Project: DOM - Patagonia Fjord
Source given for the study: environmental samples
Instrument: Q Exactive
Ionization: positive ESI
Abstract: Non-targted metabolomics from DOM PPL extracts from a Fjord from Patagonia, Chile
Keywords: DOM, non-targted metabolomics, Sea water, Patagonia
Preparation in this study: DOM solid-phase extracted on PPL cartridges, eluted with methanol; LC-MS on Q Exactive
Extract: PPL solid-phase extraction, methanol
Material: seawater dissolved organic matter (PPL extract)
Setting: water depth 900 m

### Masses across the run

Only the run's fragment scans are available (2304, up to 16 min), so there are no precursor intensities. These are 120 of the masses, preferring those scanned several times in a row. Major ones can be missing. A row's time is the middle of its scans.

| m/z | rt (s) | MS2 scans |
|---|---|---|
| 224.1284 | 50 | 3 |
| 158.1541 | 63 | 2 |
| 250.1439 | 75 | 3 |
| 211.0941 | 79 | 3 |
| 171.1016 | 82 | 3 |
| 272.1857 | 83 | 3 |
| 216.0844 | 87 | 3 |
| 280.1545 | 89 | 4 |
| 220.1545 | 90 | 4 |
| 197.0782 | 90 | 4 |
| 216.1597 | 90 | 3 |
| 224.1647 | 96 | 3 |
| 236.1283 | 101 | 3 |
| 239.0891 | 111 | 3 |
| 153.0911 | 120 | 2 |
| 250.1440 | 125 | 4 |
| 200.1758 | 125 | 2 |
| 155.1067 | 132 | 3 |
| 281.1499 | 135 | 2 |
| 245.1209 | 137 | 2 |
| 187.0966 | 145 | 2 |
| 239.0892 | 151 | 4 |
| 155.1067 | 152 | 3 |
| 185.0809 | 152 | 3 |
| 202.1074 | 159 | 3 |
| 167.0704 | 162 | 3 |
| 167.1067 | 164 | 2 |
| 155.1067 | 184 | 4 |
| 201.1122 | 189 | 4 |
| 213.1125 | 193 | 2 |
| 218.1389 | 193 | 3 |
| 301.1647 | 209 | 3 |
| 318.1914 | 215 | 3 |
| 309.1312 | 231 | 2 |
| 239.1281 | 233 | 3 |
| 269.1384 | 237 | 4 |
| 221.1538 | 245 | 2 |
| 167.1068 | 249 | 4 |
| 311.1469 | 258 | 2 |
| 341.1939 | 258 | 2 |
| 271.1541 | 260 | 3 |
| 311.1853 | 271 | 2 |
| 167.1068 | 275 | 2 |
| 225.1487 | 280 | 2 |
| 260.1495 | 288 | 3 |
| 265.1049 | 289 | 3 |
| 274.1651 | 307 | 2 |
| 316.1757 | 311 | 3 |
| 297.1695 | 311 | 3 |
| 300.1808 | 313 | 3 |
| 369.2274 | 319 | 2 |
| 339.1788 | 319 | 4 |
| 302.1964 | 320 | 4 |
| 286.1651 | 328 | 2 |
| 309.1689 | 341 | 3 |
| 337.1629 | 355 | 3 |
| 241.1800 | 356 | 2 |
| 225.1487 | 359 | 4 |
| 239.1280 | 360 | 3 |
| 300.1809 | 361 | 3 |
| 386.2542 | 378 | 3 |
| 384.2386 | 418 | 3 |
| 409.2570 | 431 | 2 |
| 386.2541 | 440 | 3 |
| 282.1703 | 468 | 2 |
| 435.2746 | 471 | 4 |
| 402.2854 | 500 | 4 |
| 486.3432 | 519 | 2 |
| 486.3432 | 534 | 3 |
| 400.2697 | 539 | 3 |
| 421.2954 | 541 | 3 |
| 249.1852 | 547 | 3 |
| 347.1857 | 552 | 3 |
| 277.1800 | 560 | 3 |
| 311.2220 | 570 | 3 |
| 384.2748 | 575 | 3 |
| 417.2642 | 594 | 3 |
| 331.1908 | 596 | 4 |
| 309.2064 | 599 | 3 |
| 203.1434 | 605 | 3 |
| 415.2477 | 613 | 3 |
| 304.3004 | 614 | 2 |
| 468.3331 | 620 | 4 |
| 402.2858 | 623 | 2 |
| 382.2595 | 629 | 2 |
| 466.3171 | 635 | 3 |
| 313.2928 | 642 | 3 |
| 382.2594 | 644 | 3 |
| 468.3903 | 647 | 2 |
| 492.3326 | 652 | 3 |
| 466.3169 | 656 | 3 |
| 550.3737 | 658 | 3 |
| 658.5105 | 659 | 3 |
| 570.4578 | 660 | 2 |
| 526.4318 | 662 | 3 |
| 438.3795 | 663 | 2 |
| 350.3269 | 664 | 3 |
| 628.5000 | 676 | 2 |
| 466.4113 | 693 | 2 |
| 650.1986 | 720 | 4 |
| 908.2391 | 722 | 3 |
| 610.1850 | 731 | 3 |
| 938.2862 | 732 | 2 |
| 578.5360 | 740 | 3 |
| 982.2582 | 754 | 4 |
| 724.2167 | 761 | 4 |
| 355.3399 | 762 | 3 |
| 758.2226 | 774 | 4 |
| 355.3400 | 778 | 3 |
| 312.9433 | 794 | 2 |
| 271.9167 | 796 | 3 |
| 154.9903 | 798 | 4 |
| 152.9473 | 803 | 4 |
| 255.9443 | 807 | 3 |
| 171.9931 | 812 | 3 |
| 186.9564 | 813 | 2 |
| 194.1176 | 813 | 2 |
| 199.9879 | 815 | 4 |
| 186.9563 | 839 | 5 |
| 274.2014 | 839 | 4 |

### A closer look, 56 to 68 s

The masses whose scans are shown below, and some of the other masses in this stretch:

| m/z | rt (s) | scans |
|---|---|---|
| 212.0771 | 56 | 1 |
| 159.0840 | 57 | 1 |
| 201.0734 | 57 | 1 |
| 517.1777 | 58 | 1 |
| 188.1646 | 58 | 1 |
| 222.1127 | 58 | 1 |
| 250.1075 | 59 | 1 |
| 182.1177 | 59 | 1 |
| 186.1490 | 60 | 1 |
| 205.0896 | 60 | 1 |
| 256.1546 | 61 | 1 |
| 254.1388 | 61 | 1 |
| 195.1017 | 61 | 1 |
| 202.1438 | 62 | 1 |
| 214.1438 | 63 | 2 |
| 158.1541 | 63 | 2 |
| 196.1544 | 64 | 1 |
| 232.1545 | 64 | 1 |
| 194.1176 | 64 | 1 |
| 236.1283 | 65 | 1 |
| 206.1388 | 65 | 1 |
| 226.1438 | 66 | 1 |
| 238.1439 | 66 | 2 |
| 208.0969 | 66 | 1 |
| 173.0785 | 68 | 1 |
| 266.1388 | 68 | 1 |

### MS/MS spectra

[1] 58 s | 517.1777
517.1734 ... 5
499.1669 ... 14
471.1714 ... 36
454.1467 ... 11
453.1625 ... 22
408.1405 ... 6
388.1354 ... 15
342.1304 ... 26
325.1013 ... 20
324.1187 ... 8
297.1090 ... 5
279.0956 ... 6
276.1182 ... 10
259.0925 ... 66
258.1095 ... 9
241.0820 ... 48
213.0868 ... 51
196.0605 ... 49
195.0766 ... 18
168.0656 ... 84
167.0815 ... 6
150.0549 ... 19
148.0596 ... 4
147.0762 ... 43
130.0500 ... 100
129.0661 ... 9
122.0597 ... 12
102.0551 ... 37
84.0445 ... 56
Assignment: Best ion formula, uncertain: C20H29N4O12+. Class: Carboxylic acids and derivatives.
Fragment ions: 517.1734 precursor; 499.1669 C20H27N4O11+ loss of H2O; 471.1714 C19H27N4O10+ loss of CH2O2; 454.1467 C19H24N3O10+ loss of CH5NO2; 453.1625 C19H25N4O9+ loss of CH2O2 + H2O; 408.1405 C18H22N3O8+ loss of C2H7NO4; 388.1354 C15H22N3O9+ loss of C5H7NO3; 342.1304 C14H20N3O7+ loss of C6H9NO5; 324.1187 C14H18N3O6+ loss of C6H11NO6; 297.1090 C13H17N2O6+; 276.1182 C10H18N3O6+; 259.0925 C10H15N2O6+; 241.0820 C10H13N2O5+; 213.0868 C9H13N2O4+; 196.0605 C9H10NO4+; 195.0766 C9H11N2O3+; 168.0656 C8H10NO3+; 167.0815 C8H11N2O2+; 150.0549 C8H8NO2+; 148.0596 C5H10NO4+; 147.0762 C5H11N2O3+; 130.0500 C5H8NO3+; 129.0661 C5H9N2O2+; 122.0597 C7H8NO+; 102.0551 C4H8NO2+; 84.0445 C4H6NO+

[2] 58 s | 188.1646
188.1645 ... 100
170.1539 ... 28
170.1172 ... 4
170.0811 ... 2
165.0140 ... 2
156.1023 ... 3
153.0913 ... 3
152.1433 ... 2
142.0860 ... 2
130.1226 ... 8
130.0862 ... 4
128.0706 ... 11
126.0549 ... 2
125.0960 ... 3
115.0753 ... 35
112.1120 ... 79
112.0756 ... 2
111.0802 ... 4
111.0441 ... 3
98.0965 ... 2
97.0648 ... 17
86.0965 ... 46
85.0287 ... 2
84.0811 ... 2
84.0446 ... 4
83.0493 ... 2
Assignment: Composition C10H22NO2+; not identified further.
Fragment ions: 188.1645 precursor; 170.1539 C10H20NO+ loss of H2O; 130.1226 C7H16NO+ loss of C3H6O; 130.0862 C6H12NO2+ loss of C4H10; 115.0753 C6H11O2+ loss of C4H11N; 112.1120 C7H14N+ loss of C3H8O2; 111.0802 C7H11O+; 97.0648 C6H9O+; 86.0965 C5H12N+ loss of C5H10O2; 84.0446 C4H6NO+

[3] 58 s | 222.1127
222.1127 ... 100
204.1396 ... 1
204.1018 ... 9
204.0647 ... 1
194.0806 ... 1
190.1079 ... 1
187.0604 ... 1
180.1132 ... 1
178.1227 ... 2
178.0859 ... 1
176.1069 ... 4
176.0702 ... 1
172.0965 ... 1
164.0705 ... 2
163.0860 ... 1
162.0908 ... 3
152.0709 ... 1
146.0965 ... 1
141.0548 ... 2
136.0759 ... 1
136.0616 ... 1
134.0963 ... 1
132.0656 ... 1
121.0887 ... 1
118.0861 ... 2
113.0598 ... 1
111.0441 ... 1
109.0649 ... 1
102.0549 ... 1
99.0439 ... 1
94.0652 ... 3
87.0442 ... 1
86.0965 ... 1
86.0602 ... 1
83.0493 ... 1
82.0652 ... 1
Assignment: C12H16NO3+; most likely C12H15NO3 as [M+H]+. No structure assigned.
Fragment ions: 222.1127 precursor; 204.1018 C12H14NO2+ loss of H2O; 194.0806 C10H12NO3+ loss of C2H4; 178.1227 C11H16NO+ loss of CO2; 178.0859 C10H12NO2+ loss of C2H4O; 176.1069 C11H14NO+ loss of CH2O2; 176.0702 C10H10NO2+ loss of C2H6O; 172.0965 C8H14NO3+ loss of C4H2; 164.0705 C9H10NO2+ loss of C3H6O; 162.0908 C10H12NO+ loss of C2H4O2; 152.0709 C8H10NO2+ loss of C4H6O; 146.0965 C10H12N+ loss of C2H4O3; 141.0548 C7H9O3+ loss of C5H7N; 136.0759 C8H10NO+ loss of C4H6O2; 134.0963 C9H12N+ loss of C3H4O3; 132.0656 C5H10NO3+ loss of C7H6; 118.0861 C5H12NO2+ loss of C7H4O; 113.0598 C6H9O2+ loss of C6H7NO; 111.0441 C6H7O2+ loss of C6H9NO; 109.0649 C7H9O+ loss of C5H7NO2; 102.0549 C4H8NO2+ loss of C8H8O; 99.0439 C5H7O2+ loss of C7H9NO; 94.0652 C6H8N+ loss of C6H8O3; 87.0442 C4H7O2+ loss of C8H9NO; 86.0965 C5H12N+ loss of C7H4O3; 86.0602 C4H8NO+ loss of C8H8O2; 83.0493 C5H7O+ loss of C7H9NO2; 82.0652 C5H8N+ loss of C7H8O3

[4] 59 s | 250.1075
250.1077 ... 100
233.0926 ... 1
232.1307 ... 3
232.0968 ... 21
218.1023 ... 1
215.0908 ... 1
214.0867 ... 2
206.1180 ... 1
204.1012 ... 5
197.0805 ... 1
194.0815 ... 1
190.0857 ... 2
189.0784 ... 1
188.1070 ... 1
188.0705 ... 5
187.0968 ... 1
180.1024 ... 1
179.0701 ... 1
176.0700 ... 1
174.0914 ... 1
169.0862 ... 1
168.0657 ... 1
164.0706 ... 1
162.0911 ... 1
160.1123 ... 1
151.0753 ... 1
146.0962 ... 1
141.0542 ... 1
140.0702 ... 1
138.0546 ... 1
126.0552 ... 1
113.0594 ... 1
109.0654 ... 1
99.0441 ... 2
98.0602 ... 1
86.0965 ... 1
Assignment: Composition C13H16NO4+; not identified further.
Fragment ions: 250.1077 precursor; 232.0968 C13H14NO3+ loss of H2O; 214.0867 C13H12NO2+ loss of 2 H2O; 206.1180 C12H16NO2+ loss of CO2; 204.1012 C12H14NO2+ loss of CH2O2; 197.0805 C10H13O4+ loss of C3H3N; 194.0815 C10H12NO3+ loss of C3H4O; 190.0857 C11H12NO2+ loss of C2H4O2; 188.1070 C12H14NO+ loss of CH2O3; 188.0705 C11H10NO2+ loss of C2H6O2; 180.1024 C10H14NO2+ loss of C3H2O2; 169.0862 C9H13O3+ loss of C4H3NO; 164.0706 C9H10NO2+ loss of C4H6O2; 160.1123 C11H14N+ loss of C2H2O4; 151.0753 C9H11O2+ loss of C4H5NO2; 99.0441 C5H7O2+ loss of C8H9NO2

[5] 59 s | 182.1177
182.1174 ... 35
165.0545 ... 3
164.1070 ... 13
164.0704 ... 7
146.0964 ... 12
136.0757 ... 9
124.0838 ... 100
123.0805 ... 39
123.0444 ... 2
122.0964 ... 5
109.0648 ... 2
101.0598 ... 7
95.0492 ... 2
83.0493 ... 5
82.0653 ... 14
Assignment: C10H16NO2+; most likely C10H15NO2 as [M+H]+. No structure assigned.

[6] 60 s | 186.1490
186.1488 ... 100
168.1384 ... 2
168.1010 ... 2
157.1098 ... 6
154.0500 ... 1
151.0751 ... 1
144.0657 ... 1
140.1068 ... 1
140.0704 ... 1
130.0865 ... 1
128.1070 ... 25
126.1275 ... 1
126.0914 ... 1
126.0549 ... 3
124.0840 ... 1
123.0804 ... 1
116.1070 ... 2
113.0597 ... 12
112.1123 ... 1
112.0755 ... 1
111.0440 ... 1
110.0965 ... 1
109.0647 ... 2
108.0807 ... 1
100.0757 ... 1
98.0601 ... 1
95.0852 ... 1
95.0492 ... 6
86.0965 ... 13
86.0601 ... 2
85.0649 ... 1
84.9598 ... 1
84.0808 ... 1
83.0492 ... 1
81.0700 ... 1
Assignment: Composition C10H20NO2+; not identified further.
Fragment ions: 186.1488 precursor; 168.1384 C10H18NO+ loss of H2O; 128.1070 C7H14NO+ loss of C3H6O; 116.1070 C6H14NO+ loss of C4H6O; 113.0597 C6H9O2+ loss of C4H11N; 109.0647 C7H9O+; 100.0757 C5H10NO+ loss of C5H10O; 95.0492 C6H7O+; 86.0965 C5H12N+ loss of C5H8O2; 86.0601 C4H8NO+ loss of C6H12O

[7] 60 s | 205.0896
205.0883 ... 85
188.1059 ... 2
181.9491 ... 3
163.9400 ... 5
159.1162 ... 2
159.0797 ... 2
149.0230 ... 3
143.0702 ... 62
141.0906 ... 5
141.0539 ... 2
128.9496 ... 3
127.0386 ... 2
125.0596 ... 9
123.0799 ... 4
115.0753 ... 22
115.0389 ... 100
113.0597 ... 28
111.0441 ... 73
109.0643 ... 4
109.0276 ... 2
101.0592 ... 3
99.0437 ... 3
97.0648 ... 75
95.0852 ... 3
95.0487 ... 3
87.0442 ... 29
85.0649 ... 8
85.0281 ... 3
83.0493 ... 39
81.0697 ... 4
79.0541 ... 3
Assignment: Best ion formula, uncertain: C9H17O3S+.
Possible structures for C9H17O3S [M]+ (probability): COC(=O)CCC(=O)CC[S+](C)C (in silico): 14%; none of these: 86%
Fragment ions: 205.0883 precursor; 143.0702 C7H11O3+ loss of C2H6S; 141.0906 C8H13O2+ loss of CH4OS; 125.0596 C7H9O2+; 115.0753 C6H11O2+ loss of C3H6OS; 115.0389 C5H7O3+ loss of C4H10S; 113.0597 C6H9O2+ loss of C3H8OS; 111.0441 C6H7O2+; 109.0643 C7H9O+; 97.0648 C6H9O+ loss of C3H8O2S; 87.0442 C4H7O2+ loss of C5H10OS; 85.0649 C5H9O+ loss of C4H8O2S; 83.0493 C5H7O+ loss of C4H10O2S; 81.0697 C6H9+ loss of C3H8O3S

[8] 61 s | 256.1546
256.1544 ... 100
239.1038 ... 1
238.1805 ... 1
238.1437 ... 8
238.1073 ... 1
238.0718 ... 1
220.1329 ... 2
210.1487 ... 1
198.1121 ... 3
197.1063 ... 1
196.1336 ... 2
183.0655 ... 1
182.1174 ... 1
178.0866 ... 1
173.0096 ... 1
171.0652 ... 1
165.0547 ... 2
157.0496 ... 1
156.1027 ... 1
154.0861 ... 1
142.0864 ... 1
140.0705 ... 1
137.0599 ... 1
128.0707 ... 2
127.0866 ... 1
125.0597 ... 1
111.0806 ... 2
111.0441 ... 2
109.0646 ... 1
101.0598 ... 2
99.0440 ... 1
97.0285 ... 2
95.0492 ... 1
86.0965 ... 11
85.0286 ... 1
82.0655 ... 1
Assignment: Composition C13H22NO4+; not identified further.
Fragment ions: 256.1544 precursor; 238.1437 C13H20NO3+ loss of H2O; 220.1329 C13H18NO2+ loss of 2 H2O; 210.1487 C12H20NO2+ loss of CH2O2; 198.1121 C10H16NO3+ loss of C3H6O; 196.1336 C11H18NO2+ loss of C2H4O2; 183.0655 C9H11O4+ loss of C4H11N; 182.1174 C10H16NO2+ loss of C3H6O2; 178.0866 C10H12NO2+; 171.0652 C8H11O4+ loss of C5H11N; 157.0496 C7H9O4+ loss of C6H13N; 156.1027 C8H14NO2+ loss of C5H8O2; 154.0861 C8H12NO2+ loss of C5H10O2; 142.0864 C7H12NO2+ loss of C6H10O2; 140.0705 C7H10NO2+ loss of C6H12O2; 137.0599 C8H9O2+ loss of C5H13NO2; 128.0707 C6H10NO2+ loss of C7H12O2; 125.0597 C7H9O2+ loss of C6H13NO2; 111.0806 C7H11O+ loss of C6H11NO3; 111.0441 C6H7O2+ loss of C7H15NO2; 109.0646 C7H9O+ loss of C6H13NO3; 101.0598 C5H9O2+ loss of C8H13NO2; 99.0440 C5H7O2+ loss of C8H15NO2; 97.0285 C5H5O2+ loss of C8H17NO2; 95.0492 C6H7O+ loss of C7H15NO3; 86.0965 C5H12N+ loss of C8H10O4; 85.0286 C4H5O2+ loss of C9H17NO2; 82.0655 C5H8N+ loss of C8H14O4

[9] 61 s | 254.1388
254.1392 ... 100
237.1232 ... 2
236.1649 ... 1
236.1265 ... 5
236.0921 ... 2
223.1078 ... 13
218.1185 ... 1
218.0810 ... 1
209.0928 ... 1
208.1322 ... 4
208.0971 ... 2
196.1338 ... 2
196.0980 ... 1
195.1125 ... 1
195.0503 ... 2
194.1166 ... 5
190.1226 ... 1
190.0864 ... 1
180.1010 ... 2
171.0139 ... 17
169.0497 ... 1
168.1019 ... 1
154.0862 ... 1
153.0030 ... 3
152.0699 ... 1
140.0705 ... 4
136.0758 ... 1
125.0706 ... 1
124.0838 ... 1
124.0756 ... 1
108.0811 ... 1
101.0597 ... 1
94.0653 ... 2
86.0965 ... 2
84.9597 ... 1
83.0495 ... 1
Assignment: Best ion formula, uncertain: C13H20NO4+.

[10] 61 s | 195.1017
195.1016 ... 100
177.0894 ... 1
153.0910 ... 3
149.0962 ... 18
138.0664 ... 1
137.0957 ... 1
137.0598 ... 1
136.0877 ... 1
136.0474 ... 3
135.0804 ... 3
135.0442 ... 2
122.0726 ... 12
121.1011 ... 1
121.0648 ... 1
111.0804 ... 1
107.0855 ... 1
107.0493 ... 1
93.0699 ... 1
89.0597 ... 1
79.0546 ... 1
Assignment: C11H15O3+; most likely C11H14O3 as [M+H]+. No structure assigned.
Possible structures for C11H14O3 [M+H]+ (probability): Anisyl propionate, CCC(=O)OCc1ccc(OC)cc1: 15%; none of these: 85%
Fragment ions: 195.1016 precursor; 153.0910 C9H13O2+ loss of C2H2O; 135.0442 C8H7O2+ loss of C3H8O; 122.0726 C8H10O+•; 107.0855 C8H11+ loss of C3H4O3; 93.0699 C7H9+ loss of C4H6O3

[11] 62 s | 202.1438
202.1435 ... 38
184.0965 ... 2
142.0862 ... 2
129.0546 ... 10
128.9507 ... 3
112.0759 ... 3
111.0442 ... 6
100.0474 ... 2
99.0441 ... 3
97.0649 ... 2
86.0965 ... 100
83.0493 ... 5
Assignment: Composition C10H20NO3+; not identified further. Class: Carboxylic acids and derivatives.
Fragment ions: 202.1435 precursor; 129.0546 C6H9O3+ loss of C4H11N; 111.0442 C6H7O2+; 86.0965 C5H12N+ loss of C5H8O3; 83.0493 C5H7O+ loss of C5H13NO2

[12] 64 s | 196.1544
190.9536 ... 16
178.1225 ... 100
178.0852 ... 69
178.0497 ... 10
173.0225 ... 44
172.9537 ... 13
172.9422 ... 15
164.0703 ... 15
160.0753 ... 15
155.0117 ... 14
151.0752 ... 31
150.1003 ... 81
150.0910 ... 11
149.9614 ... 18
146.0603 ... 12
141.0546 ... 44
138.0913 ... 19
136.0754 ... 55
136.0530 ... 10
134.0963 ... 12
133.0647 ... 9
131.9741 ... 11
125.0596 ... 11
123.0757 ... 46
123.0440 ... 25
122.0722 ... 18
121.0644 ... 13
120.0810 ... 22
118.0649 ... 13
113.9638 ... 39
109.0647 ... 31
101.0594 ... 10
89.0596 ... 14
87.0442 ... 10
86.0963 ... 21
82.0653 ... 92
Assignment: Best ion formula, uncertain: C8H22NO4+. This spectrum alone may not be enough to confirm it.

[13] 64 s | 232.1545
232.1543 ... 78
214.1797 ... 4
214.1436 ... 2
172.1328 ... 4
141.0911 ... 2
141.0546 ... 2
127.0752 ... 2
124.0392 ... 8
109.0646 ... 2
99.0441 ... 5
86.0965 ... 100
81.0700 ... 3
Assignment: Composition C11H22NO4+; not identified further. Class: Carboxylic acids and derivatives.
Fragment ions: 232.1543 precursor; 124.0392 C6H6NO2+; 99.0441 C5H7O2+ loss of C6H15NO2; 86.0965 C5H12N+ loss of C6H10O4

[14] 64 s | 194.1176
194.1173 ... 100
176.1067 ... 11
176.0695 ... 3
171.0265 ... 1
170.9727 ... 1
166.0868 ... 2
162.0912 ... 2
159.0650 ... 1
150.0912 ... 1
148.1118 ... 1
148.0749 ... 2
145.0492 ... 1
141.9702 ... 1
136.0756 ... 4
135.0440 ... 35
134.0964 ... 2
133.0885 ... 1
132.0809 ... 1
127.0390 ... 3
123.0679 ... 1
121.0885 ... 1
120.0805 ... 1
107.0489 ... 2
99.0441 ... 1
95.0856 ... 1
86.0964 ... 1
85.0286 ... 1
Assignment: Composition C11H16NO2+; not identified further.
Fragment ions: 194.1173 precursor; 176.1067 C11H14NO+ loss of H2O; 166.0868 C9H12NO2+ loss of C2H4; 162.0912 C10H12NO+ loss of CH4O; 148.0749 C9H10NO+ loss of C2H6O; 136.0756 C8H10NO+ loss of C3H6O; 135.0440 C8H7O2+ loss of C3H9N; 134.0964 C9H12N+ loss of C2H4O2; 107.0489 C7H7O+ loss of C4H9NO

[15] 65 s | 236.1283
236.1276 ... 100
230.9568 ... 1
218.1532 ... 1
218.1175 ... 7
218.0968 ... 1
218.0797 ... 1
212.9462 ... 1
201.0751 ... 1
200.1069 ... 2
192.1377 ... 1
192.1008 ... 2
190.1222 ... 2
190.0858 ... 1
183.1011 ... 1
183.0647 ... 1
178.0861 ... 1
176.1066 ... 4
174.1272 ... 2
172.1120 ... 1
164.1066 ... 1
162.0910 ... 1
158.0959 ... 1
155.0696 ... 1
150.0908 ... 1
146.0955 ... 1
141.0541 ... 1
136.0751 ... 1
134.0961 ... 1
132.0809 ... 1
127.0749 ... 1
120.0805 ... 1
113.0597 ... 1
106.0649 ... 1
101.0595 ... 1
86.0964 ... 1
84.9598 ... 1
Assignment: Composition C13H18NO3+; not identified further.
Fragment ions: 236.1276 precursor; 218.1175 C13H16NO2+ loss of H2O; 200.1069 C13H14NO+ loss of 2 H2O; 192.1377 C12H18NO+ loss of CO2; 190.1222 C12H16NO+ loss of CH2O2; 190.0858 C11H12NO2+ loss of C2H6O; 183.1011 C10H15O3+ loss of C3H3N; 178.0861 C10H12NO2+ loss of C3H6O; 176.1066 C11H14NO+ loss of C2H4O2; 174.1272 C12H16N+ loss of CH2O3; 172.1120 C12H14N+ loss of CH2O2 + H2O; 164.1066 C10H14NO+ loss of C3H4O2; 162.0910 C10H12NO+ loss of C3H6O2; 158.0959 C11H12N+ loss of C2H6O3; 155.0696 C8H11O3+ loss of C5H7N; 150.0908 C9H12NO+ loss of C4H6O2; 146.0955 C10H12N+ loss of C3H6O3; 141.0541 C7H9O3+ loss of C6H9N; 136.0751 C8H10NO+ loss of C5H8O2; 134.0961 C9H12N+ loss of C4H6O3; 132.0809 C9H10N+ loss of C4H8O3; 127.0749 C7H11O2+ loss of C6H7NO; 120.0805 C8H10N+ loss of C5H8O3; 113.0597 C6H9O2+ loss of C7H9NO; 106.0649 C7H8N+ loss of C6H10O3; 101.0595 C5H9O2+ loss of C8H9NO; 86.0964 C5H12N+ loss of C8H6O3

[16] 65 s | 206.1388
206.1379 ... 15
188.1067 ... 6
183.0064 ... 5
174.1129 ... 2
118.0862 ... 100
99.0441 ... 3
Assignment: C9H20NO4+; most likely C9H19NO4 as [M+H]+. No structure assigned.
Fragment ions: 206.1379 precursor; 118.0862 C5H12NO2+ loss of C4H8O2

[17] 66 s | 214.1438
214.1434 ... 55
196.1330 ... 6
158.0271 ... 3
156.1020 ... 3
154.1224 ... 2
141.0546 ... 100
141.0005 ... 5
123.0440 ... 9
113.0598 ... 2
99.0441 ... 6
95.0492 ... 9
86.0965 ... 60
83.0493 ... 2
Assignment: Composition C11H20NO3+; not identified further.
Fragment ions: 214.1434 precursor; 196.1330 C11H18NO2+ loss of H2O; 141.0546 C7H9O3+ loss of C4H11N; 99.0441 C5H7O2+ loss of C6H13NO; 95.0492 C6H7O+ loss of C5H13NO2; 86.0965 C5H12N+ loss of C6H8O3

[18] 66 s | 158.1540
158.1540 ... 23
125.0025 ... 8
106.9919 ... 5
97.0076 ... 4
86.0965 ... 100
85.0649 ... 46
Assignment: C9H20NO+; most likely C9H19NO as [M+H]+. No structure assigned.
Possible structures for C9H19NO [M+H]+ (probability): 5-(diethylamino)pentan-2-one, CCN(CC)CCCC(C)=O: 24%; none of these: 76%
Fragment ions: 158.1540 precursor; 86.0965 C5H12N+ loss of C4H8O; 85.0649 C5H9O+ loss of C4H11N

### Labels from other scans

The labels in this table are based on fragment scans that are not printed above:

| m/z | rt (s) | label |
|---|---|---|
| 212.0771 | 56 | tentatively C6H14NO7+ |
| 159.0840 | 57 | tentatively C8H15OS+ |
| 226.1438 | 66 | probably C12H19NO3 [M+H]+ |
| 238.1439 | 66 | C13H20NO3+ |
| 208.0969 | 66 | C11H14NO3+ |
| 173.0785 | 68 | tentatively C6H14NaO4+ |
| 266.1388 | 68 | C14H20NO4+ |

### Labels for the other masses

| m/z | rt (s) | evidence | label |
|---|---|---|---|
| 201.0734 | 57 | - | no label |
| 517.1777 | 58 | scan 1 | tentatively C20H29N4O12+ |
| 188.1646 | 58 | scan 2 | C10H22NO2+ |
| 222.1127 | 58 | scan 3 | probably C12H15NO3 [M+H]+ |
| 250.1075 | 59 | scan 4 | C13H16NO4+ |
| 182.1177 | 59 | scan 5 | probably C10H15NO2 [M+H]+ |
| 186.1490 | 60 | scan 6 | C10H20NO2+ |
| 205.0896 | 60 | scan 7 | tentatively C9H17O3S+ |
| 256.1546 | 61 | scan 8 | C13H22NO4+ |
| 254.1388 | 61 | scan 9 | tentatively C13H20NO4+ |
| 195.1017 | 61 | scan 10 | probably C11H14O3 [M+H]+ |
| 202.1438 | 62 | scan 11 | C10H20NO3+ |
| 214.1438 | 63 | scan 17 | C11H20NO3+ |
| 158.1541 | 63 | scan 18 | probably C9H19NO [M+H]+ |
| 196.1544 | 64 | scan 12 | tentatively C8H22NO4+ |
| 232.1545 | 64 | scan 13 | C11H22NO4+ |
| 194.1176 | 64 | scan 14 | C11H16NO2+ |
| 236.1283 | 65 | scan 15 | C13H18NO3+ |
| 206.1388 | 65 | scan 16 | probably C9H19NO4 [M+H]+ |